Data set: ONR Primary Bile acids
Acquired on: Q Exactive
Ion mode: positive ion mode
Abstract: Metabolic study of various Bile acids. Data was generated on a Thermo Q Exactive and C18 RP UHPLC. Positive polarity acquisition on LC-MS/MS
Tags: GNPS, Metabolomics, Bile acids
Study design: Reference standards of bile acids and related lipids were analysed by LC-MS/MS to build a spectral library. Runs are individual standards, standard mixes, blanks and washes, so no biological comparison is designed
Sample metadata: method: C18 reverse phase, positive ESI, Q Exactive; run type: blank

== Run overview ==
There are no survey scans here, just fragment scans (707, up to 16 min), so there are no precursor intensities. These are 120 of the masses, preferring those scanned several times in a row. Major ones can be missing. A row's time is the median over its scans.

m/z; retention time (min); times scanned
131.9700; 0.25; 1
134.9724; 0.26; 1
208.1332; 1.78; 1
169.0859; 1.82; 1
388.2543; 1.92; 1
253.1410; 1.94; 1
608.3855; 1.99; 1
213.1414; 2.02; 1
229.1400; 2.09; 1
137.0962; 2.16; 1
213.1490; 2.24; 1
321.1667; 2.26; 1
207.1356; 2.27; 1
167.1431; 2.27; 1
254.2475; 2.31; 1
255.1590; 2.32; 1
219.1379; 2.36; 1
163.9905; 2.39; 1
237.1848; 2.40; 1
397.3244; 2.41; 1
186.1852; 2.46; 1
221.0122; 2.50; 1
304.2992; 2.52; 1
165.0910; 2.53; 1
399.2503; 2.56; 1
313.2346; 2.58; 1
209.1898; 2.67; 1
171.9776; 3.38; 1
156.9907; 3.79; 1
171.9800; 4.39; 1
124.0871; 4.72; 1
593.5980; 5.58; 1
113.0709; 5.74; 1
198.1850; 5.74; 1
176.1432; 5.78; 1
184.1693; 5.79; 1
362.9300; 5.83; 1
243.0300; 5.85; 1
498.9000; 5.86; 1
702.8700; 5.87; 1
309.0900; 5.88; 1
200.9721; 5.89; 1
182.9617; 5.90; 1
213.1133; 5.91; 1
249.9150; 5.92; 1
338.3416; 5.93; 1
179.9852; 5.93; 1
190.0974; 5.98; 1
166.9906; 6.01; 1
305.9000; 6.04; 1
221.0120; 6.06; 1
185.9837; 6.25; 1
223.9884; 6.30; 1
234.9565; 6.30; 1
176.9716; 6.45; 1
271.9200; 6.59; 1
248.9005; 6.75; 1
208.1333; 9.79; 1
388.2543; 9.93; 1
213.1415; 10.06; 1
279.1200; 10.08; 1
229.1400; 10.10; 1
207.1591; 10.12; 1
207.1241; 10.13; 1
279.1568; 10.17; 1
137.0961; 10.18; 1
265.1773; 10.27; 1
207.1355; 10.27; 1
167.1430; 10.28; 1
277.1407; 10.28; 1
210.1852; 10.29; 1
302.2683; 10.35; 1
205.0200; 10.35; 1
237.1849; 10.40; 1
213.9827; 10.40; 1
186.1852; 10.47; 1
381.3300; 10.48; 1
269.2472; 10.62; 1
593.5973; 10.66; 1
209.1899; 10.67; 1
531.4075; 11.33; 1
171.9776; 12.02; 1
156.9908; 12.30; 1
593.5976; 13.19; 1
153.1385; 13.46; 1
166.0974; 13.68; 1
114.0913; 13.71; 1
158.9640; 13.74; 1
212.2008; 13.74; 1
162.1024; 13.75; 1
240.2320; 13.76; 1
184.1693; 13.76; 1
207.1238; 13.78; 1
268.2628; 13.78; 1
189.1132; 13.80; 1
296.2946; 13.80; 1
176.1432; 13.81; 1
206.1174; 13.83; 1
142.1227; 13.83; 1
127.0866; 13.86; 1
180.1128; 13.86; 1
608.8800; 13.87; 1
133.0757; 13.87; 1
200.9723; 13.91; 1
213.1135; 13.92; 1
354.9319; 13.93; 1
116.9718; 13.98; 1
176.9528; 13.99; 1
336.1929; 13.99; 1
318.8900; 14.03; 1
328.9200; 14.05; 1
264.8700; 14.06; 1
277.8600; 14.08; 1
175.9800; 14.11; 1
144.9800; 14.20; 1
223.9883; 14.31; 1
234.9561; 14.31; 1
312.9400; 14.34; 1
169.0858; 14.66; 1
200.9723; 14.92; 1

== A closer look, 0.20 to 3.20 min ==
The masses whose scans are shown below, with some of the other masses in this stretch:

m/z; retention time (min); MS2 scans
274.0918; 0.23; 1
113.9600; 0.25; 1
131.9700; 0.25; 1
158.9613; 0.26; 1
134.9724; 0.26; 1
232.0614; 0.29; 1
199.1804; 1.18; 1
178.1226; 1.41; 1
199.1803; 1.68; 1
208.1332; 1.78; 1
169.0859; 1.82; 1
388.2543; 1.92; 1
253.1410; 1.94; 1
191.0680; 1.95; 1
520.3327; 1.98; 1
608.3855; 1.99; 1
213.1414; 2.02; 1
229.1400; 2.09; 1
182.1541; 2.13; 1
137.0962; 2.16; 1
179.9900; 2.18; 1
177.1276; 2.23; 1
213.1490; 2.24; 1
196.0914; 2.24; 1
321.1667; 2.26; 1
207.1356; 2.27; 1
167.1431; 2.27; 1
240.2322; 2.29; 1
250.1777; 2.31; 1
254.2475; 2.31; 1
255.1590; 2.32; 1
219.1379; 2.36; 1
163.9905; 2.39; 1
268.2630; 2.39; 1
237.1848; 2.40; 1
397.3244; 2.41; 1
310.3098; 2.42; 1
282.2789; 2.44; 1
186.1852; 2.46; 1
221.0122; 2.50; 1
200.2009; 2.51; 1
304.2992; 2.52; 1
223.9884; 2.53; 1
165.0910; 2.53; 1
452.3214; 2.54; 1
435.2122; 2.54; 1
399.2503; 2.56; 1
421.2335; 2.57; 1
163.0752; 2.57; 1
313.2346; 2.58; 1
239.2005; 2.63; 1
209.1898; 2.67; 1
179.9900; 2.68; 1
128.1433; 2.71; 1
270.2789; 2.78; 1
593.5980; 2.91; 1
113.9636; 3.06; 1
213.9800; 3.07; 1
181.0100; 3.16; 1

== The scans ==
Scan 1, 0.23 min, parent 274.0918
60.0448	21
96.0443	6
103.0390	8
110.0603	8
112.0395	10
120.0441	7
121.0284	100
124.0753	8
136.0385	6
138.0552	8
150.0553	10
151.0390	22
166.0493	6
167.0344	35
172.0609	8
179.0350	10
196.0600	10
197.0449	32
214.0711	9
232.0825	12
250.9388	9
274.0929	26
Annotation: The ion is C11H16NO7+. (p = 1.00).
Peak assignments: 60.0448 = C2H6NO+ | 96.0443 = C5H6NO+ (loss of C6H10O6) | 103.0390 = C4H7O3+ (loss of C7H9NO4) | 110.0603 = C6H8NO+ (loss of C5H8O6) | 112.0395 = C5H6NO2+ (loss of C6H10O5) | 120.0441 = C7H6NO+ (loss of C4H10O6) | 121.0284 = C7H5O2+ (loss of C4H11NO5) | 124.0753 = C7H10NO+ (loss of C4H6O6) | 136.0385 = C7H6NO2+ (loss of C4H10O5) | 138.0552 = C7H8NO2+ (loss of C4H8O5) | 150.0553 = C8H8NO2+ (loss of C3H8O5) | 151.0390 = C8H7O3+ (loss of C3H9NO4) | 166.0493 = C8H8NO3+ (loss of C3H8O4) | 167.0344 = C8H7O4+ (loss of C3H9NO3) | 172.0609 = C7H10NO4+ (loss of C4H6O3) | 179.0350 = C9H7O4+ | 196.0600 = C9H10NO4+ (loss of C2H6O3) | 197.0449 = C9H9O5+ (loss of C2H7NO2) | 214.0711 = C9H12NO5+ (loss of C2H4O2) | 232.0825 = C9H14NO6+ (loss of C2H2O) | 274.0929 = C11H16NO7+ precursor

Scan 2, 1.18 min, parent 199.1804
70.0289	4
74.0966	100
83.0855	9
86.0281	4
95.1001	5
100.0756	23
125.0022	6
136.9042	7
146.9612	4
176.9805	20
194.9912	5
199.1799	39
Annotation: C11H23N2O+; most likely C11H22N2O as [M+H]+. No structure assigned. (p = 0.93).
Peak assignments: 70.0289 = C3H4NO+ (loss of C8H19N) | 74.0966 = C4H12N+ (loss of C7H11NO) | 83.0855 = C6H11+ (loss of C5H12N2O) | 100.0756 = C5H10NO+ (loss of C6H13N) | 199.1799 = C11H23N2O+ precursor
Possible structures for C11H22N2O [M+H]+ (probability): 0.10 3-cyclohexyl-1,1-diethylurea, CCN(CC)C(=O)NC1CCCCC1 | 0.90 none of these

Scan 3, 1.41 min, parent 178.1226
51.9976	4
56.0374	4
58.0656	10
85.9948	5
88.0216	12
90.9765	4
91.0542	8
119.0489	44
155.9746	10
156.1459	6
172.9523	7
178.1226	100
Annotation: The ion is C11H16NO+. (p = 1.00).
Peak assignments: 58.0656 = C3H8N+ (loss of C8H8O) | 91.0542 = C7H7+ (loss of C4H9NO) | 119.0489 = C8H7O+ (loss of C3H9N) | 178.1226 = C11H16NO+ precursor
Possible structures for C11H16NO [M]+ (probability): 0.23 trimethyl(phenacyl)azanium, C[N+](C)(C)CC(=O)c1ccccc1 | 0.18 (3-formylphenyl)methyl-trimethylazanium, C[N+](C)(C)Cc1cccc(C=O)c1 | 0.17 (2-formylphenyl)methyl-trimethylazanium, C[N+](C)(C)Cc1ccccc1C=O | 0.04 (4-formylphenyl)methyl-trimethylazanium, C[N+](C)(C)Cc1ccc(C=O)cc1 | 0.38 none of these

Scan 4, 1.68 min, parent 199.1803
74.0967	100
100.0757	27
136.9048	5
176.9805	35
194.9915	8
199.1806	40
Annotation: C11H23N2O+; most likely C11H22N2O as [M+H]+. No structure assigned. (p = 0.95).
Peak assignments: 74.0967 = C4H12N+ (loss of C7H11NO) | 100.0757 = C5H10NO+ (loss of C6H13N) | 199.1806 = C11H23N2O+ precursor
Possible structures for C11H22N2O [M+H]+ (probability): 0.11 3-cyclohexyl-1,1-diethylurea, CCN(CC)C(=O)NC1CCCCC1 | 0.89 none of these

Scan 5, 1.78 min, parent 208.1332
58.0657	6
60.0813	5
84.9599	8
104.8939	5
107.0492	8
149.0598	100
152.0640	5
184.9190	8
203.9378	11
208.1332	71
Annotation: The ion is C12H18NO2+. (p = 1.00).
Peak assignments: 58.0657 = C3H8N+ (loss of C9H10O2) | 60.0813 = C3H10N+ (loss of C9H8O2) | 107.0492 = C7H7O+ (loss of C5H11NO) | 149.0598 = C9H9O2+ (loss of C3H9N) | 208.1332 = C12H18NO2+ precursor

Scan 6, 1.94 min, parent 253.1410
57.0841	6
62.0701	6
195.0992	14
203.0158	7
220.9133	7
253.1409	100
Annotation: Tentative composition C12H22NaO4+.

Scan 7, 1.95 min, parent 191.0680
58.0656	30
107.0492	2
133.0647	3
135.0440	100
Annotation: Tentative composition C9H12NaO3+. Another ion of the same compound would help confirm this. (p = 0.68).
Peak assignments: 135.0440 = C8H7O2+

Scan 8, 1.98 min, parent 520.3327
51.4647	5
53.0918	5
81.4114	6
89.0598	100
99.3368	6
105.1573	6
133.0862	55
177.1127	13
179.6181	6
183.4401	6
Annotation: [M+NH4]+ of C22H46O12: undecaethylene glycol, OCCOCCOCCOCCOCCOCCOCCOCCOCCOCCOCCO. (p = 0.96).
Peak assignments: 89.0598 = C4H9O2+ (piece *CCOCCO) | 133.0862 = C6H13O3+ (piece *CCOCCOCCO) | 177.1127 = C8H17O4+ (piece *CCOCCOCCOCCO)
Possible structures for C22H46O12 [M+NH4]+ (probability): 0.96 undecaethylene glycol, OCCOCCOCCOCCOCCOCCOCCOCCOCCOCCOCCO | 0.04 none of these

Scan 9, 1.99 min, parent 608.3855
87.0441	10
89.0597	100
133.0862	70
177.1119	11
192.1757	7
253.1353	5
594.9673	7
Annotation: [M+NH4]+ of C26H54O14: HO-PEG13-OH, OCCOCCOCCOCCOCCOCCOCCOCCOCCOCCOCCOCCOCCO. (p = 0.96).
Peak assignments: 87.0441 = C4H7O2+ | 89.0597 = C4H9O2+ (piece *CCOCCO) | 133.0862 = C6H13O3+ (piece *CCOCCOCCO) | 177.1119 = C8H17O4+ (piece *CCOCCOCCOCCO) | 192.1757 = C13H22N+
Possible structures for C26H54O14 [M+NH4]+ (probability): 0.96 HO-PEG13-OH, OCCOCCOCCOCCOCCOCCOCCOCCOCCOCCOCCOCCOCCO | 0.04 none of these

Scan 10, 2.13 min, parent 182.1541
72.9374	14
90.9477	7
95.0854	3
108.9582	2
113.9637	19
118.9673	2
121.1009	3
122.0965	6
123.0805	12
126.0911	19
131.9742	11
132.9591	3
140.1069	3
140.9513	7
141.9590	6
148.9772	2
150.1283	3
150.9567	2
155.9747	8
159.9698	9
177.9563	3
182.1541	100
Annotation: C11H20NO+; most likely C11H19NO as [M+H]+. No structure assigned.

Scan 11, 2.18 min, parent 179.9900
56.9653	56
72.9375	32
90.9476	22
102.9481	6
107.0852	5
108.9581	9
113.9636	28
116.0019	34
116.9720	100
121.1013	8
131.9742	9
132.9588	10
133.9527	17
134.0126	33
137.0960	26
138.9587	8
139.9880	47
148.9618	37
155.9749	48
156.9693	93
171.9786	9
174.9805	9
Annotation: Reads as inorganic or metal-containing ion. (p = 0.80)

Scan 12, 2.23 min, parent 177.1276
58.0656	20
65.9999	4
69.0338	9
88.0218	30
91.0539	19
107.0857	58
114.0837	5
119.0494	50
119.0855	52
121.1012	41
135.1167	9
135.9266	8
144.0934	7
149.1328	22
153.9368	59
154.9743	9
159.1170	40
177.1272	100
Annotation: The ion is C12H17O+. (p = 1.00).
Peak assignments: 69.0338 = C4H5O+ (loss of C8H12) | 91.0539 = C7H7+ (loss of C5H10O) | 107.0857 = C8H11+ (loss of C4H6O) | 119.0494 = C8H7O+ (loss of C4H10) | 119.0855 = C9H11+ (loss of C3H6O) | 121.1012 = C9H13+ (loss of C3H4O) | 135.1167 = C10H15+ (loss of C2H2O) | 144.0934 = C11H12+• | 149.1328 = C11H17+ (loss of CO) | 159.1170 = C12H15+ (loss of H2O) | 177.1272 = C12H17O+ precursor

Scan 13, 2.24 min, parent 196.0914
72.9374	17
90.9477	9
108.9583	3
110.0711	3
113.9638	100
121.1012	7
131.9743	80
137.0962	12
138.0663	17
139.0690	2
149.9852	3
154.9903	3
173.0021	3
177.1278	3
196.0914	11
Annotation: No confident match or formula.

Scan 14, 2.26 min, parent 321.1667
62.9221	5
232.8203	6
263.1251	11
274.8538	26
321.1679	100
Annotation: Tentative composition C16H26NaO5+.

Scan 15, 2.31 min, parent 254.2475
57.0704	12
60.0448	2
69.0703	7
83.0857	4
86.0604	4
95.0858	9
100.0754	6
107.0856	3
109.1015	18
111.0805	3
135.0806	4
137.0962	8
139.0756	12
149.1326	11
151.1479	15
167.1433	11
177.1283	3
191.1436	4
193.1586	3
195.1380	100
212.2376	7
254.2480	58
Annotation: Tentative composition C16H32NO+. A better scan would help confirm this. Much of the strong signal is not assigned to this ion.

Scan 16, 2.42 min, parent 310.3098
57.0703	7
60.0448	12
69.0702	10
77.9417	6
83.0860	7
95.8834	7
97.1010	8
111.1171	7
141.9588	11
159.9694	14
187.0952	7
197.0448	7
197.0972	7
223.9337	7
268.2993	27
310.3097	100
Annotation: Neutral losses: C2H2O to 268.2993.

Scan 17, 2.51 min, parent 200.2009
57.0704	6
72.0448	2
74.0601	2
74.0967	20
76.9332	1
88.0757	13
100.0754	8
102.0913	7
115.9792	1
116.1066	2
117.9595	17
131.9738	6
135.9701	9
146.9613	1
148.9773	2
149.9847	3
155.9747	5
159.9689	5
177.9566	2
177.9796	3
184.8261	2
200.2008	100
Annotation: Tentative composition C12H26NO+. This spectrum alone may not be enough to confirm it. (p = 0.76).
Peak assignments: 57.0704 = C4H9+ (loss of C8H17NO) | 72.0448 = C3H6NO+ (loss of C9H20) | 74.0601 = C3H8NO+ (loss of C9H18) | 74.0967 = C4H12N+ (loss of C8H14O) | 88.0757 = C4H10NO+ (loss of C8H16) | 100.0754 = C5H10NO+ (loss of C7H16) | 102.0913 = C5H12NO+ (loss of C7H14) | 116.1066 = C6H14NO+ (loss of C6H12) | 200.2008 = C12H26NO+ precursor
Possible structures for C12H25NO [M+H]+ (probability): 0.17 N,N-diethyloctanamide, CCCCCCCC(=O)N(CC)CC | 0.03 Dodecanamide, CCCCCCCCCCCC(N)=O | 0.80 none of these

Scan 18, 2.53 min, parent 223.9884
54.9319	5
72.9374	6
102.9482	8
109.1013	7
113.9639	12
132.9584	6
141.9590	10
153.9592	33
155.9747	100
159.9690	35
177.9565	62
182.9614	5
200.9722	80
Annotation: Reads as inorganic or metal-containing ion. (p = 0.80)

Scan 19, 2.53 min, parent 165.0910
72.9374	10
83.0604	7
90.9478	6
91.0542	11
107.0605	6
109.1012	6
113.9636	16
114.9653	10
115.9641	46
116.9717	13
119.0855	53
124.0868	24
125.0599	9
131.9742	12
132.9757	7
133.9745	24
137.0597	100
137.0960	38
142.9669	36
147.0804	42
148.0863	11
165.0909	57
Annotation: C10H13O2+; most likely C10H12O2 as [M+H]+. No structure assigned. (p = 0.80).
Peak assignments: 91.0542 = C7H7+ (loss of C3H6O2) | 109.1012 = C8H13+ (loss of C2O2) | 119.0855 = C9H11+ (loss of CH2O2) | 125.0599 = C7H9O2+ (loss of C3H4) | 137.0597 = C8H9O2+ (loss of C2H4) | 137.0960 = C9H13O+ (loss of CO) | 147.0804 = C10H11O+ (loss of H2O) | 165.0909 = C10H13O2+ precursor
Possible structures for C10H12O2 [M+H]+ (probability): 0.13 Thymoquinone, CC1=CC(=O)C(C(C)C)=CC1=O | 0.09 3-methyl-6-propan-2-ylcyclohexa-3,5-diene-1,2-dione, CC1=CC=C(C(C)C)C(=O)C1=O | 0.07 2-methyl-6-propan-2-ylcyclohexa-2,5-diene-1,4-dione, CC1=CC(=O)C=C(C(C)C)C1=O | 0.05 2-ethylidene-4-propan-2-ylcyclopent-4-ene-1,3-dione, CC=C1C(=O)C=C(C(C)C)C1=O | 0.04 2,6-dimethyl-2,3-dihydro-1-benzofuran-4-ol, Cc1cc(O)c2c(c1)OC(C)C2 | 0.62 none of these

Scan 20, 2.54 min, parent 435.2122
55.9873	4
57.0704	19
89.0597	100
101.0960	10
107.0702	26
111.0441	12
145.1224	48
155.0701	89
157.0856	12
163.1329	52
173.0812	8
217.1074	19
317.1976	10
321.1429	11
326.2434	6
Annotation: Tentative formulas, best first: C22H31N2O7+, score 0.54; C18H37NaO8P+, score 0.46. If right, neutral C22H30N2O7, [M+H]+. Assuming C22H31N2O7+: fragments: 217.1074 C10H17O5+, 173.0812 C8H13O4+, 163.1329 C8H19O3+, 157.0856 C8H13O3+, 155.0701 C8H11O3+, 145.1224 C8H17O2+, 111.0441 C6H7O2+, 107.0702 C4H11O3+, 101.0960 C6H13O+, 89.0597 C4H9O2+, 57.0704 C4H9+.

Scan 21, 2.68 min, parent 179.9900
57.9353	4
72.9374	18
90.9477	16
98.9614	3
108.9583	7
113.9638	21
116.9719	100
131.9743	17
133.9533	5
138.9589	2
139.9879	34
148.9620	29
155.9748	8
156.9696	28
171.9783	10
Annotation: Reads as inorganic or metal-containing ion. (p = 0.80)

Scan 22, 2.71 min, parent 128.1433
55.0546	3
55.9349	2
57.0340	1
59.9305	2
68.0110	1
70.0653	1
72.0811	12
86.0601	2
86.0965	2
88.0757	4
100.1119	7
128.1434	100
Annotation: Tentative composition C8H18N+. This spectrum alone may not be enough to confirm it. (p = 0.84).
Peak assignments: 55.0546 = C4H7+ (loss of C4H11N) | 70.0653 = C4H8N+ (loss of C4H10) | 72.0811 = C4H10N+ (loss of C4H8) | 86.0965 = C5H12N+ (loss of C3H6) | 100.1119 = C6H14N+ (loss of C2H4) | 128.1434 = C8H18N+ precursor

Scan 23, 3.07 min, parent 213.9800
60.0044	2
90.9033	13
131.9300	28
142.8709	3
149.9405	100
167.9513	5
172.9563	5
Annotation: Reads as inorganic or metal-containing ion. (p = 0.80)

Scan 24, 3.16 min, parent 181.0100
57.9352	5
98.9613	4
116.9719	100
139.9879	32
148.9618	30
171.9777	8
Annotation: Reads as inorganic or metal-containing ion. (p = 0.80)

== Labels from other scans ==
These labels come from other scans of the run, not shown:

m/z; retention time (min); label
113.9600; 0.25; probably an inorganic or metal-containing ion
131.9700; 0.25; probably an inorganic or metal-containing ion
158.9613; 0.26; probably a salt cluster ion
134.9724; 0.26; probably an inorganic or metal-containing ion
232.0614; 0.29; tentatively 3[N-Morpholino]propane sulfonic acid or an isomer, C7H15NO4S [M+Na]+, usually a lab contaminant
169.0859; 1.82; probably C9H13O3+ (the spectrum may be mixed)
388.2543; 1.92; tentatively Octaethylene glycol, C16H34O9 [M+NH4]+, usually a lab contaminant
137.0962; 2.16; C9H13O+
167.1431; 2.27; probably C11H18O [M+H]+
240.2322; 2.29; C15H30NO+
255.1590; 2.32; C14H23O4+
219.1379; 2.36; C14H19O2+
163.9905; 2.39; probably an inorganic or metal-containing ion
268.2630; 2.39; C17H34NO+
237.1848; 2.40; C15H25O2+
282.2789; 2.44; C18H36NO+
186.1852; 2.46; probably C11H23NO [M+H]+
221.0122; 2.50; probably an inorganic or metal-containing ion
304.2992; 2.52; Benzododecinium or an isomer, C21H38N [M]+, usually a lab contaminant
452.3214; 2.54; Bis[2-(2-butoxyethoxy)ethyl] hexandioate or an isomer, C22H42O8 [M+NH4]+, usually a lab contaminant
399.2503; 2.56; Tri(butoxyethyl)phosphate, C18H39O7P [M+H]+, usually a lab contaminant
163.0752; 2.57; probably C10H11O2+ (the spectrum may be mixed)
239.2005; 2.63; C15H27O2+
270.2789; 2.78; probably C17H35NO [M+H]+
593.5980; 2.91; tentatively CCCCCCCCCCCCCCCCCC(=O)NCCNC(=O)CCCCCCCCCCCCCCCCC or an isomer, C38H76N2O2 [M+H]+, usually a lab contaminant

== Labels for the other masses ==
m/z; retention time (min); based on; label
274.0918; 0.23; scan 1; C11H16NO7+
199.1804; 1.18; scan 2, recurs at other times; probably C11H22N2O [M+H]+ (perhaps background, or a peak's tail)
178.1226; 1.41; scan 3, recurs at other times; C11H16NO+ (perhaps background, or a peak's tail)
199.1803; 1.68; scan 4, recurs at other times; probably C11H22N2O [M+H]+ (perhaps background, or a peak's tail)
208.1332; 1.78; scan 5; C12H18NO2+
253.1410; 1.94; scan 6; tentatively C12H22NaO4+
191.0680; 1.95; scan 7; tentatively C9H12NaO3+
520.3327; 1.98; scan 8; undecaethylene glycol, C22H46O12 [M+NH4]+, usually a lab contaminant
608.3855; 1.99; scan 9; HO-PEG13-OH, C26H54O14 [M+NH4]+, usually a lab contaminant
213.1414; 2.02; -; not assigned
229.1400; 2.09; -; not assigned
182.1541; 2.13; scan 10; probably C11H19NO [M+H]+
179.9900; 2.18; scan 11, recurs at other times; probably an inorganic or metal-containing ion (perhaps background, or a peak's tail)
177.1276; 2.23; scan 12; C12H17O+
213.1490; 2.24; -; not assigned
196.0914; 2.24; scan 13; not assigned
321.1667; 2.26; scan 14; tentatively C16H26NaO5+
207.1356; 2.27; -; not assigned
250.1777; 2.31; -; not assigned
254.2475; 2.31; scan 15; tentatively C16H32NO+ (the spectrum may be mixed)
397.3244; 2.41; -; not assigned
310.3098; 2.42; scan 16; not assigned
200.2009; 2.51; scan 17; tentatively C12H26NO+
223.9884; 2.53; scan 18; probably an inorganic or metal-containing ion
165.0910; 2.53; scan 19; probably C10H12O2 [M+H]+
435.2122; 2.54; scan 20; not assigned
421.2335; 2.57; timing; probably [M+Na]+ of the molecule that gives 399.2503 (Tri(butoxyethyl)phosphate), usually a lab contaminant
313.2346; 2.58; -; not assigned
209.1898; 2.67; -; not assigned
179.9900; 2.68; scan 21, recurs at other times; probably an inorganic or metal-containing ion (perhaps background, or a peak's tail)
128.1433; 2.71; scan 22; tentatively C8H18N+
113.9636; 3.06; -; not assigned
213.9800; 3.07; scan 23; probably an inorganic or metal-containing ion
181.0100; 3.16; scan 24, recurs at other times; probably an inorganic or metal-containing ion (perhaps background, or a peak's tail)

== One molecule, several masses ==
- At 2.56 min, 2 masses probably come from one molecule, Tri(butoxyethyl)phosphate (C18H39O7P), usually a lab contaminant: 399.2503 [M+H]+ and 421.2335 [M+Na]+.